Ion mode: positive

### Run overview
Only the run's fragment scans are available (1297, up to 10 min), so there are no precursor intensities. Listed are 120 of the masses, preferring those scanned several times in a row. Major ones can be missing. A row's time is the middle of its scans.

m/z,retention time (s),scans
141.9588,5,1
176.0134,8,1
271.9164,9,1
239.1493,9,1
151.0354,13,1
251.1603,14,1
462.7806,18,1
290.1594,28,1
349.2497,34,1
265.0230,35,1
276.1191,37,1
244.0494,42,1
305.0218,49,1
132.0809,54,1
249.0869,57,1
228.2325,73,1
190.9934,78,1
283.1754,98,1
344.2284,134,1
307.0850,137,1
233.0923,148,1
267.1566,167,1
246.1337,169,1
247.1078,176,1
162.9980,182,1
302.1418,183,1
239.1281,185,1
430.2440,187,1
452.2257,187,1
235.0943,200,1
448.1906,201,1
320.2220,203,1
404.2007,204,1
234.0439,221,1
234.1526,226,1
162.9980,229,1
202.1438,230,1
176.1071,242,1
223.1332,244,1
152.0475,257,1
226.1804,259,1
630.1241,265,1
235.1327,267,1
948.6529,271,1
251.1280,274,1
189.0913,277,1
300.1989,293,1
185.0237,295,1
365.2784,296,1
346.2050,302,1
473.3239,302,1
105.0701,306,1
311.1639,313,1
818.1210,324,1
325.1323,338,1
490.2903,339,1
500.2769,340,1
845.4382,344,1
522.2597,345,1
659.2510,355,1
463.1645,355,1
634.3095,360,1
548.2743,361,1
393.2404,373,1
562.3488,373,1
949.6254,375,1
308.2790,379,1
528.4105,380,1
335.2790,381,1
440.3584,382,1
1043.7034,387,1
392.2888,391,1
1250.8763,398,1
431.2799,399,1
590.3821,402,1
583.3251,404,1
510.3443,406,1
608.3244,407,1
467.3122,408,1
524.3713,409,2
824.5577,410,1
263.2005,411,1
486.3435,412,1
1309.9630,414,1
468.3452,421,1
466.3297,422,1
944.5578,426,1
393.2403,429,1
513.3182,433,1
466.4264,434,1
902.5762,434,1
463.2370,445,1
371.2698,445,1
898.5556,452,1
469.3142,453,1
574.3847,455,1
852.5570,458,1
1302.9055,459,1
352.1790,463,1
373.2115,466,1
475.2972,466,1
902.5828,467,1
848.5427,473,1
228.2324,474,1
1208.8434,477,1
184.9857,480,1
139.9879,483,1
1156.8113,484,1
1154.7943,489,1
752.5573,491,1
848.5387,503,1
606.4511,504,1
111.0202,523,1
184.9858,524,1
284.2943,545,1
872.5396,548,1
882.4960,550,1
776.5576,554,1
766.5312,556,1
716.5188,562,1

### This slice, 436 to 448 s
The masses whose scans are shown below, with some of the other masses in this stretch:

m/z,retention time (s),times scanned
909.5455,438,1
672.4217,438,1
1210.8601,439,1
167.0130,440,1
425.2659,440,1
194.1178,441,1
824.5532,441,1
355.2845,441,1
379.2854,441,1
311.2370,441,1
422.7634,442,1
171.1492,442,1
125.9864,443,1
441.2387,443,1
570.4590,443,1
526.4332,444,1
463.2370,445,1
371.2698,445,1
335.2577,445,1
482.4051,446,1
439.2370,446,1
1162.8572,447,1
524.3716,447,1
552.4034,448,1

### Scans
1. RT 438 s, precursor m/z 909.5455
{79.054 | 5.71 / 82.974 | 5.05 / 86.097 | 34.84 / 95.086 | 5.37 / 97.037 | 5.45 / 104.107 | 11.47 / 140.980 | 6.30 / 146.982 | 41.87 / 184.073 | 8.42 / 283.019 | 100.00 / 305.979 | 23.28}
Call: Fragments with one fitting formula: 104.107 C5H14NO+, 95.086 C7H11+, 86.097 C5H12N+, 79.054 C6H7+.

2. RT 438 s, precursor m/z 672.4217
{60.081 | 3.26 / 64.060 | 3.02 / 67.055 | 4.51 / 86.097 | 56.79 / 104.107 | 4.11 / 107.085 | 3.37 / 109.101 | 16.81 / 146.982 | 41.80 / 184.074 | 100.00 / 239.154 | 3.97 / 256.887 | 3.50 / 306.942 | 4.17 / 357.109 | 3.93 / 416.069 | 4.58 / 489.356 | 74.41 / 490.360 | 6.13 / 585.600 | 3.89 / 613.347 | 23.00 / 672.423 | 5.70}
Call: Ion formula probably C33H64NNaO9P+.
Peaks: 672.423 = precursor; 613.347 = C30H55NaO9P+; 489.356 = C28H50NaO5+; 146.982 = C2H5NaO4P+; 109.101 = C8H13+; 104.107 = C5H14NO+; 86.097 = C5H12N+; 67.055 = C5H7+

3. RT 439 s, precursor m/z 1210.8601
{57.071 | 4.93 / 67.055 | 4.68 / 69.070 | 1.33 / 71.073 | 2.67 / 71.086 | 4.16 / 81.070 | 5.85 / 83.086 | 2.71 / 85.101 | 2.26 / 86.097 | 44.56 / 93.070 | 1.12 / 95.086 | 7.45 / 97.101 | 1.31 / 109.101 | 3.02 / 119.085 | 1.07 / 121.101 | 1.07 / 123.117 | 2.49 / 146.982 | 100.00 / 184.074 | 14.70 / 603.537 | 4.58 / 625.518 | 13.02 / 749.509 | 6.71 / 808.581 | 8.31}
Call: Fragments with one fitting formula: 95.086 C7H11+, 86.097 C5H12N+, 81.070 C6H9+.

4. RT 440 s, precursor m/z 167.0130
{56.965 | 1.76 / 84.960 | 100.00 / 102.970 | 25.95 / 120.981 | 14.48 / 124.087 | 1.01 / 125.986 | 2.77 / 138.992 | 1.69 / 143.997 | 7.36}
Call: Reads as inorganic or metal-containing ion.

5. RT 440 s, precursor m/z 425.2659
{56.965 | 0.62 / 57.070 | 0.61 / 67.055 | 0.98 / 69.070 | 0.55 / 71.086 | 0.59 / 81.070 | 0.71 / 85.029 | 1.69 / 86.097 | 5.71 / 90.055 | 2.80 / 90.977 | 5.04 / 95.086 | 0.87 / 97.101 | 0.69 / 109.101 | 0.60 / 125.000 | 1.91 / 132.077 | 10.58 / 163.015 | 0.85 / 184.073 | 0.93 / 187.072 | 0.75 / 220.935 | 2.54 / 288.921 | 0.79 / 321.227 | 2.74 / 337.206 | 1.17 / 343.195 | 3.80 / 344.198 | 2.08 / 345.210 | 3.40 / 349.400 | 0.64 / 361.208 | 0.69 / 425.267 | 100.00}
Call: Fragments with one fitting formula: 109.101 C8H13+, 97.101 C7H13+, 95.086 C7H11+, 90.055 C3H8NO2+, 86.097 C5H12N+, 85.029 C4H5O2+, 81.070 C6H9+, 71.086 C5H11+, 69.070 C5H9+, 67.055 C5H7+, 57.070 C4H9+.

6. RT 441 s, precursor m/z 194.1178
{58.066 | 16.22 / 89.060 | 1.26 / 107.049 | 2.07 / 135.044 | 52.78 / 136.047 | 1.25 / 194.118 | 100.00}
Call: [M]+ of C11H16NO2; best candidate, uncertain: (4-carboxyphenyl)methyl-trimethylazanium, C[N+](C)(C)Cc1ccc(C(=O)O)cc1.
Peaks: 194.118 = precursor; 135.044 = C8H7O2+; 58.066 = C3H8N+
Candidates for C11H16NO2 [M]+, with the chance of each: (4-carboxyphenyl)methyl-trimethylazanium, C[N+](C)(C)Cc1ccc(C(=O)O)cc1 0.58; (3-carboxyphenyl)methyl-trimethylazanium, C[N+](C)(C)Cc1cccc(C(=O)O)c1 0.06; not listed 0.36

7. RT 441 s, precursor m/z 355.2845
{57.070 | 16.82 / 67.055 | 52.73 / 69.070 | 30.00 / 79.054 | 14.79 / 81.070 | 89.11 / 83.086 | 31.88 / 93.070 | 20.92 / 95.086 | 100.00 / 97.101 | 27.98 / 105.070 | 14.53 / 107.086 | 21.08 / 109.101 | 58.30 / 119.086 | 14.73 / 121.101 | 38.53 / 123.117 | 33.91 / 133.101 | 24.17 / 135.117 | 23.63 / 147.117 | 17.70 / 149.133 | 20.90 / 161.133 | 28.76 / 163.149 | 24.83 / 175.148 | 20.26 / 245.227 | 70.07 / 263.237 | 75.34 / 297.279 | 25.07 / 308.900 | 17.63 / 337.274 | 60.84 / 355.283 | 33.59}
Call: C21H39O4+; most likely C21H38O4 as [M+H]+. No structure assigned.
Peaks: 355.283 = precursor; 337.274 = C21H37O3+; 297.279 = C19H37O2+; 263.237 = C18H31O+; 245.227 = C18H29+; 175.148 = C13H19+; 163.149 = C12H19+; 161.133 = C12H17+; 149.133 = C11H17+; 147.117 = C11H15+; 135.117 = C10H15+; 133.101 = C10H13+; 123.117 = C9H15+; 121.101 = C9H13+; 119.086 = C9H11+; 109.101 = C8H13+; 107.086 = C8H11+; 105.070 = C8H9+; 97.101 = C7H13+; 95.086 = C7H11+; 93.070 = C7H9+; 83.086 = C6H11+; 81.070 = C6H9+; 79.054 = C6H7+; 69.070 = C5H9+; 67.055 = C5H7+; 57.070 = C4H9+

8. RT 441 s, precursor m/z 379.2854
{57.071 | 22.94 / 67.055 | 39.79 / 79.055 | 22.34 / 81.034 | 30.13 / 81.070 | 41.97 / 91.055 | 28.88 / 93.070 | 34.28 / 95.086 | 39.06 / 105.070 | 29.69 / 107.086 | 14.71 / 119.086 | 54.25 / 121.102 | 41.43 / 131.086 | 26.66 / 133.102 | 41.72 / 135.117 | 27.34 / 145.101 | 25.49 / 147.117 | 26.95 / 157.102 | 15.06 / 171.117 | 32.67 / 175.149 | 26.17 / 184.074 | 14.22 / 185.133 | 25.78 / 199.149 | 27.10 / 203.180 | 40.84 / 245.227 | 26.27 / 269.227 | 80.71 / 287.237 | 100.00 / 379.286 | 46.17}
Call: C23H39O4+; most likely C23H38O4 as [M+H]+. No structure assigned.
Peaks: 379.286 = precursor; 287.237 = C20H31O+; 269.227 = C20H29+; 245.227 = C18H29+; 203.180 = C15H23+; 199.149 = C15H19+; 185.133 = C14H17+; 175.149 = C13H19+; 171.117 = C13H15+; 157.102 = C12H13+; 147.117 = C11H15+; 145.101 = C11H13+; 135.117 = C10H15+; 133.102 = C10H13+; 131.086 = C10H11+; 121.102 = C9H13+; 119.086 = C9H11+; 107.086 = C8H11+; 105.070 = C8H9+; 95.086 = C7H11+; 93.070 = C7H9+; 91.055 = C7H7+; 81.070 = C6H9+; 81.034 = C5H5O+; 79.055 = C6H7+; 67.055 = C5H7+; 57.071 = C4H9+

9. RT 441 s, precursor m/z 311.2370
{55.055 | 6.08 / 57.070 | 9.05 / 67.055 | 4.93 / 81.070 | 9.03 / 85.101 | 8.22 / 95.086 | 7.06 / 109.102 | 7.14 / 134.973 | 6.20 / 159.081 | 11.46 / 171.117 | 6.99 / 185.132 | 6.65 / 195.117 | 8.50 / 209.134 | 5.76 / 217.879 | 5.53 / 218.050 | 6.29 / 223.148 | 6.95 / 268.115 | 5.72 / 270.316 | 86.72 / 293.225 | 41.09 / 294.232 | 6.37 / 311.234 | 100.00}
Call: Fragments with one fitting formula: 171.117 C13H15+, 109.102 C8H13+, 95.086 C7H11+, 85.101 C6H13+, 81.070 C6H9+, 67.055 C5H7+, 57.070 C4H9+, 55.055 C4H7+.

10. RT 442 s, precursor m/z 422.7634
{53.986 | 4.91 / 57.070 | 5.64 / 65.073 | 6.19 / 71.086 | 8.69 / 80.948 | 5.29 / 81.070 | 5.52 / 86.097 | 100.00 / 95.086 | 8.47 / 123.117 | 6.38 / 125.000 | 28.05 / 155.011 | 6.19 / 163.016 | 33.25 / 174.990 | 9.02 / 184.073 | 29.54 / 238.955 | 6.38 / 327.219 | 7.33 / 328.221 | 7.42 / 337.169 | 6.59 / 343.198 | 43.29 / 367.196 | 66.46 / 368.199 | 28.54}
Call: Fragments with one fitting formula: 123.117 C9H15+, 95.086 C7H11+, 86.097 C5H12N+, 81.070 C6H9+, 71.086 C5H11+, 57.070 C4H9+.

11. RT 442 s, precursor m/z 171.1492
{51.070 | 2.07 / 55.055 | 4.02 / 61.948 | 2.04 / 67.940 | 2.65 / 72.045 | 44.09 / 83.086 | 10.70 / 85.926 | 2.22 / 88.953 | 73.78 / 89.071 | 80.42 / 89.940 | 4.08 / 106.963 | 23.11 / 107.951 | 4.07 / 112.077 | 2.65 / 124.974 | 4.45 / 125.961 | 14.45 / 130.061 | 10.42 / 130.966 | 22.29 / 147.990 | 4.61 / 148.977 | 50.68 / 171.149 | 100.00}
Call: C9H19N2O+; most likely C9H18N2O as [M+H]+. No structure assigned.

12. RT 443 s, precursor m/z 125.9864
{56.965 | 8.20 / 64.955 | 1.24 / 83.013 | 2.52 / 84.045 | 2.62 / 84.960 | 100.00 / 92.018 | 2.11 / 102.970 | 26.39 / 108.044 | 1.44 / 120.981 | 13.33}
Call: Likely calcium adduct ion: CaC3H4NO2+.

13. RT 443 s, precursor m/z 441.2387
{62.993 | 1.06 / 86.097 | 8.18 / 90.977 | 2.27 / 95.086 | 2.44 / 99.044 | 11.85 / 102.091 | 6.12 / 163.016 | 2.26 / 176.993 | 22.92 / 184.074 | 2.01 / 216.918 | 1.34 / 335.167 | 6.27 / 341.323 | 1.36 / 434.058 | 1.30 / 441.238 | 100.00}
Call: Fragments with one fitting formula: 102.091 C5H12NO+, 99.044 C5H7O2+, 95.086 C7H11+, 86.097 C5H12N+.

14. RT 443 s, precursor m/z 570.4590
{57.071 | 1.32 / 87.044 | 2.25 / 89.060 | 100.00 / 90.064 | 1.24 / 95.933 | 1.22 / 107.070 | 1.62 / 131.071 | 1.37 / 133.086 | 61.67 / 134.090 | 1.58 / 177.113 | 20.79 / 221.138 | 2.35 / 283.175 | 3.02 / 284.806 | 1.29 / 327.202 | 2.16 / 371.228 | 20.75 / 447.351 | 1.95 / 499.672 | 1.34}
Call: C29H64NO9+; most likely C29H60O9 as [M+NH4]+. No structure assigned. Class: Organooxygen compounds.
Peaks: 371.228 = C16H35O9+; 177.113 = C8H17O4+; 133.086 = C6H13O3+; 89.060 = C4H9O2+
Candidates for C29H60O9 [M+NH4]+, with the chance of each: CCCCCCCCCCCC(C)OCCOCCOCCOCCOCCOCCOCCOCCO 0.26; CCCCCCCCCCCCCOCCOCCOCCOCCOCCOCCOCCOCCO 0.14; CCCCCCCCCCC(CC)OCCOCCOCCOCCOCCOCCOCCOCCO (in silico) 0.04; CCCCCCC(CCCCCC)OCCOCCOCCOCCOCCOCCOCCOCCO (in silico) 0.03; not listed 0.53

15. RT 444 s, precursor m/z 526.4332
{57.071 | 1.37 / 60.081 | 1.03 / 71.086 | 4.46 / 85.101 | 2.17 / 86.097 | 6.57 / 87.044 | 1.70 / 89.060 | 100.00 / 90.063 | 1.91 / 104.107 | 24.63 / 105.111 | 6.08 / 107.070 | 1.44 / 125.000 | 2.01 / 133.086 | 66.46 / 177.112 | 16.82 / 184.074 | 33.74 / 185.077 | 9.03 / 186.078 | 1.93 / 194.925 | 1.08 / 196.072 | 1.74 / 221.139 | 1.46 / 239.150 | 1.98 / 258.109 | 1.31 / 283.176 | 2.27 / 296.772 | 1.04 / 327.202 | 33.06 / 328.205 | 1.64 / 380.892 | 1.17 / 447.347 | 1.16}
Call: Fragments with one fitting formula: 133.086 C6H13O3+, 104.107 C5H14NO+, 89.060 C4H9O2+, 86.097 C5H12N+. Possible markers: 133.086 (polyethylene glycol unit), 104.107 (choline), 89.060 (polyethylene glycol unit).

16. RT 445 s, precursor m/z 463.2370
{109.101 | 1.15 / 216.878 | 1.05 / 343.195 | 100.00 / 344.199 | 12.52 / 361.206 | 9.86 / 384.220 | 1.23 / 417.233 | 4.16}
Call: Candidate ion formulas, none certain: C22H41O6P2+ 0.19.

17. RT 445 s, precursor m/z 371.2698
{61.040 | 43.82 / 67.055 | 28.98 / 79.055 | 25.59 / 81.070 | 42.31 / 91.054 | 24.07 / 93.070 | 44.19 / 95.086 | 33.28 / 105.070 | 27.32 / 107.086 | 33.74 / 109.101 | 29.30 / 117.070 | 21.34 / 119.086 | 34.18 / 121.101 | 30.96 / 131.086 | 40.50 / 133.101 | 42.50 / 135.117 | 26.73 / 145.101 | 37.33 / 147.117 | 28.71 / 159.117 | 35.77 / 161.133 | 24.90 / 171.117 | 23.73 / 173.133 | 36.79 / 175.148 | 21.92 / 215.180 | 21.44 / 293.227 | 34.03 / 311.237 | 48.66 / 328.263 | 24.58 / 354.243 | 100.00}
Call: Ion formula probably C23H35N2O2+.
Peaks: 354.243 = C23H32NO2+; 328.263 = C22H34NO+; 311.237 = C22H31O+; 293.227 = C22H29+; 215.180 = C16H23+; 175.148 = C13H19+; 173.133 = C13H17+; 171.117 = C13H15+; 161.133 = C12H17+; 159.117 = C12H15+; 147.117 = C11H15+; 145.101 = C11H13+; 135.117 = C10H15+; 133.101 = C10H13+; 131.086 = C10H11+; 121.101 = C9H13+; 119.086 = C9H11+; 117.070 = C9H9+; 109.101 = C8H13+; 107.086 = C8H11+; 105.070 = C8H9+; 95.086 = C7H11+; 93.070 = C7H9+; 91.054 = C7H7+; 81.070 = C6H9+; 79.055 = C6H7+; 67.055 = C5H7+
Candidates for C23H34N2O2 [M+H]+, with the chance of each: CCC=CCC=CCC=CCC=CCC=CCC=CCCC(=O)NC(N)=O (in silico) 0.20; not listed 0.80

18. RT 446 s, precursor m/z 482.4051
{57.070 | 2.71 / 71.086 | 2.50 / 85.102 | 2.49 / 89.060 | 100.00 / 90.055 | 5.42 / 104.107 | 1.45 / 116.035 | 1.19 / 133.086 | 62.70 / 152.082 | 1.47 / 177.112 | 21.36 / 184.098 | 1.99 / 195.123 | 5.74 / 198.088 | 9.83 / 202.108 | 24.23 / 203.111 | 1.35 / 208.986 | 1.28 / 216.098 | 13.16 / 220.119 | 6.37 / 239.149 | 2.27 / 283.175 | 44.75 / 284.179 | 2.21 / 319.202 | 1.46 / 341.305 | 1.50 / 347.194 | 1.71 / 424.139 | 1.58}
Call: The ion is C25H56NO7+.
Peaks: 283.175 = C12H27O7+; 220.119 = C9H18NO5+; 202.108 = C9H16NO4+; 195.123 = C8H19O5+

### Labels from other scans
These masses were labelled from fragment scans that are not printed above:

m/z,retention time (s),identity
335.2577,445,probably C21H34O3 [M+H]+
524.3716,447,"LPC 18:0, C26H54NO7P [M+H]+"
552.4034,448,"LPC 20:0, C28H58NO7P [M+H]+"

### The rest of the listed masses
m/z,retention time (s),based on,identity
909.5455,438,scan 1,unknown
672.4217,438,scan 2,tentatively C33H64NNaO9P+
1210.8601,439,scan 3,unknown
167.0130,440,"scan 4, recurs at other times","probably an inorganic or metal-containing ion (perhaps background, or a peak's tail)"
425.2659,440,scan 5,unknown
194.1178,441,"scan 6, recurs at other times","tentatively (4-carboxyphenyl)methyl-trimethylazanium, C11H16NO2 [M]+, usually a lab contaminant (perhaps background, or a peak's tail)"
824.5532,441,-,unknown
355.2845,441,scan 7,probably C21H38O4 [M+H]+
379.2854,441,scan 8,probably C23H38O4 [M+H]+
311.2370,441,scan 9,unknown
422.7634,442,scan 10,unknown
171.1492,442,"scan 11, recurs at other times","probably C9H18N2O [M+H]+ (perhaps background, or a peak's tail)"
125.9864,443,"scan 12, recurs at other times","probably a calcium adduct ion (perhaps background, or a peak's tail)"
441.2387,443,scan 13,unknown
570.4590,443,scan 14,probably C29H60O9 [M+NH4]+
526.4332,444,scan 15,unknown
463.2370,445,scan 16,unknown
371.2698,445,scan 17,tentatively C23H35N2O2+
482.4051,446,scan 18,C25H56NO7+
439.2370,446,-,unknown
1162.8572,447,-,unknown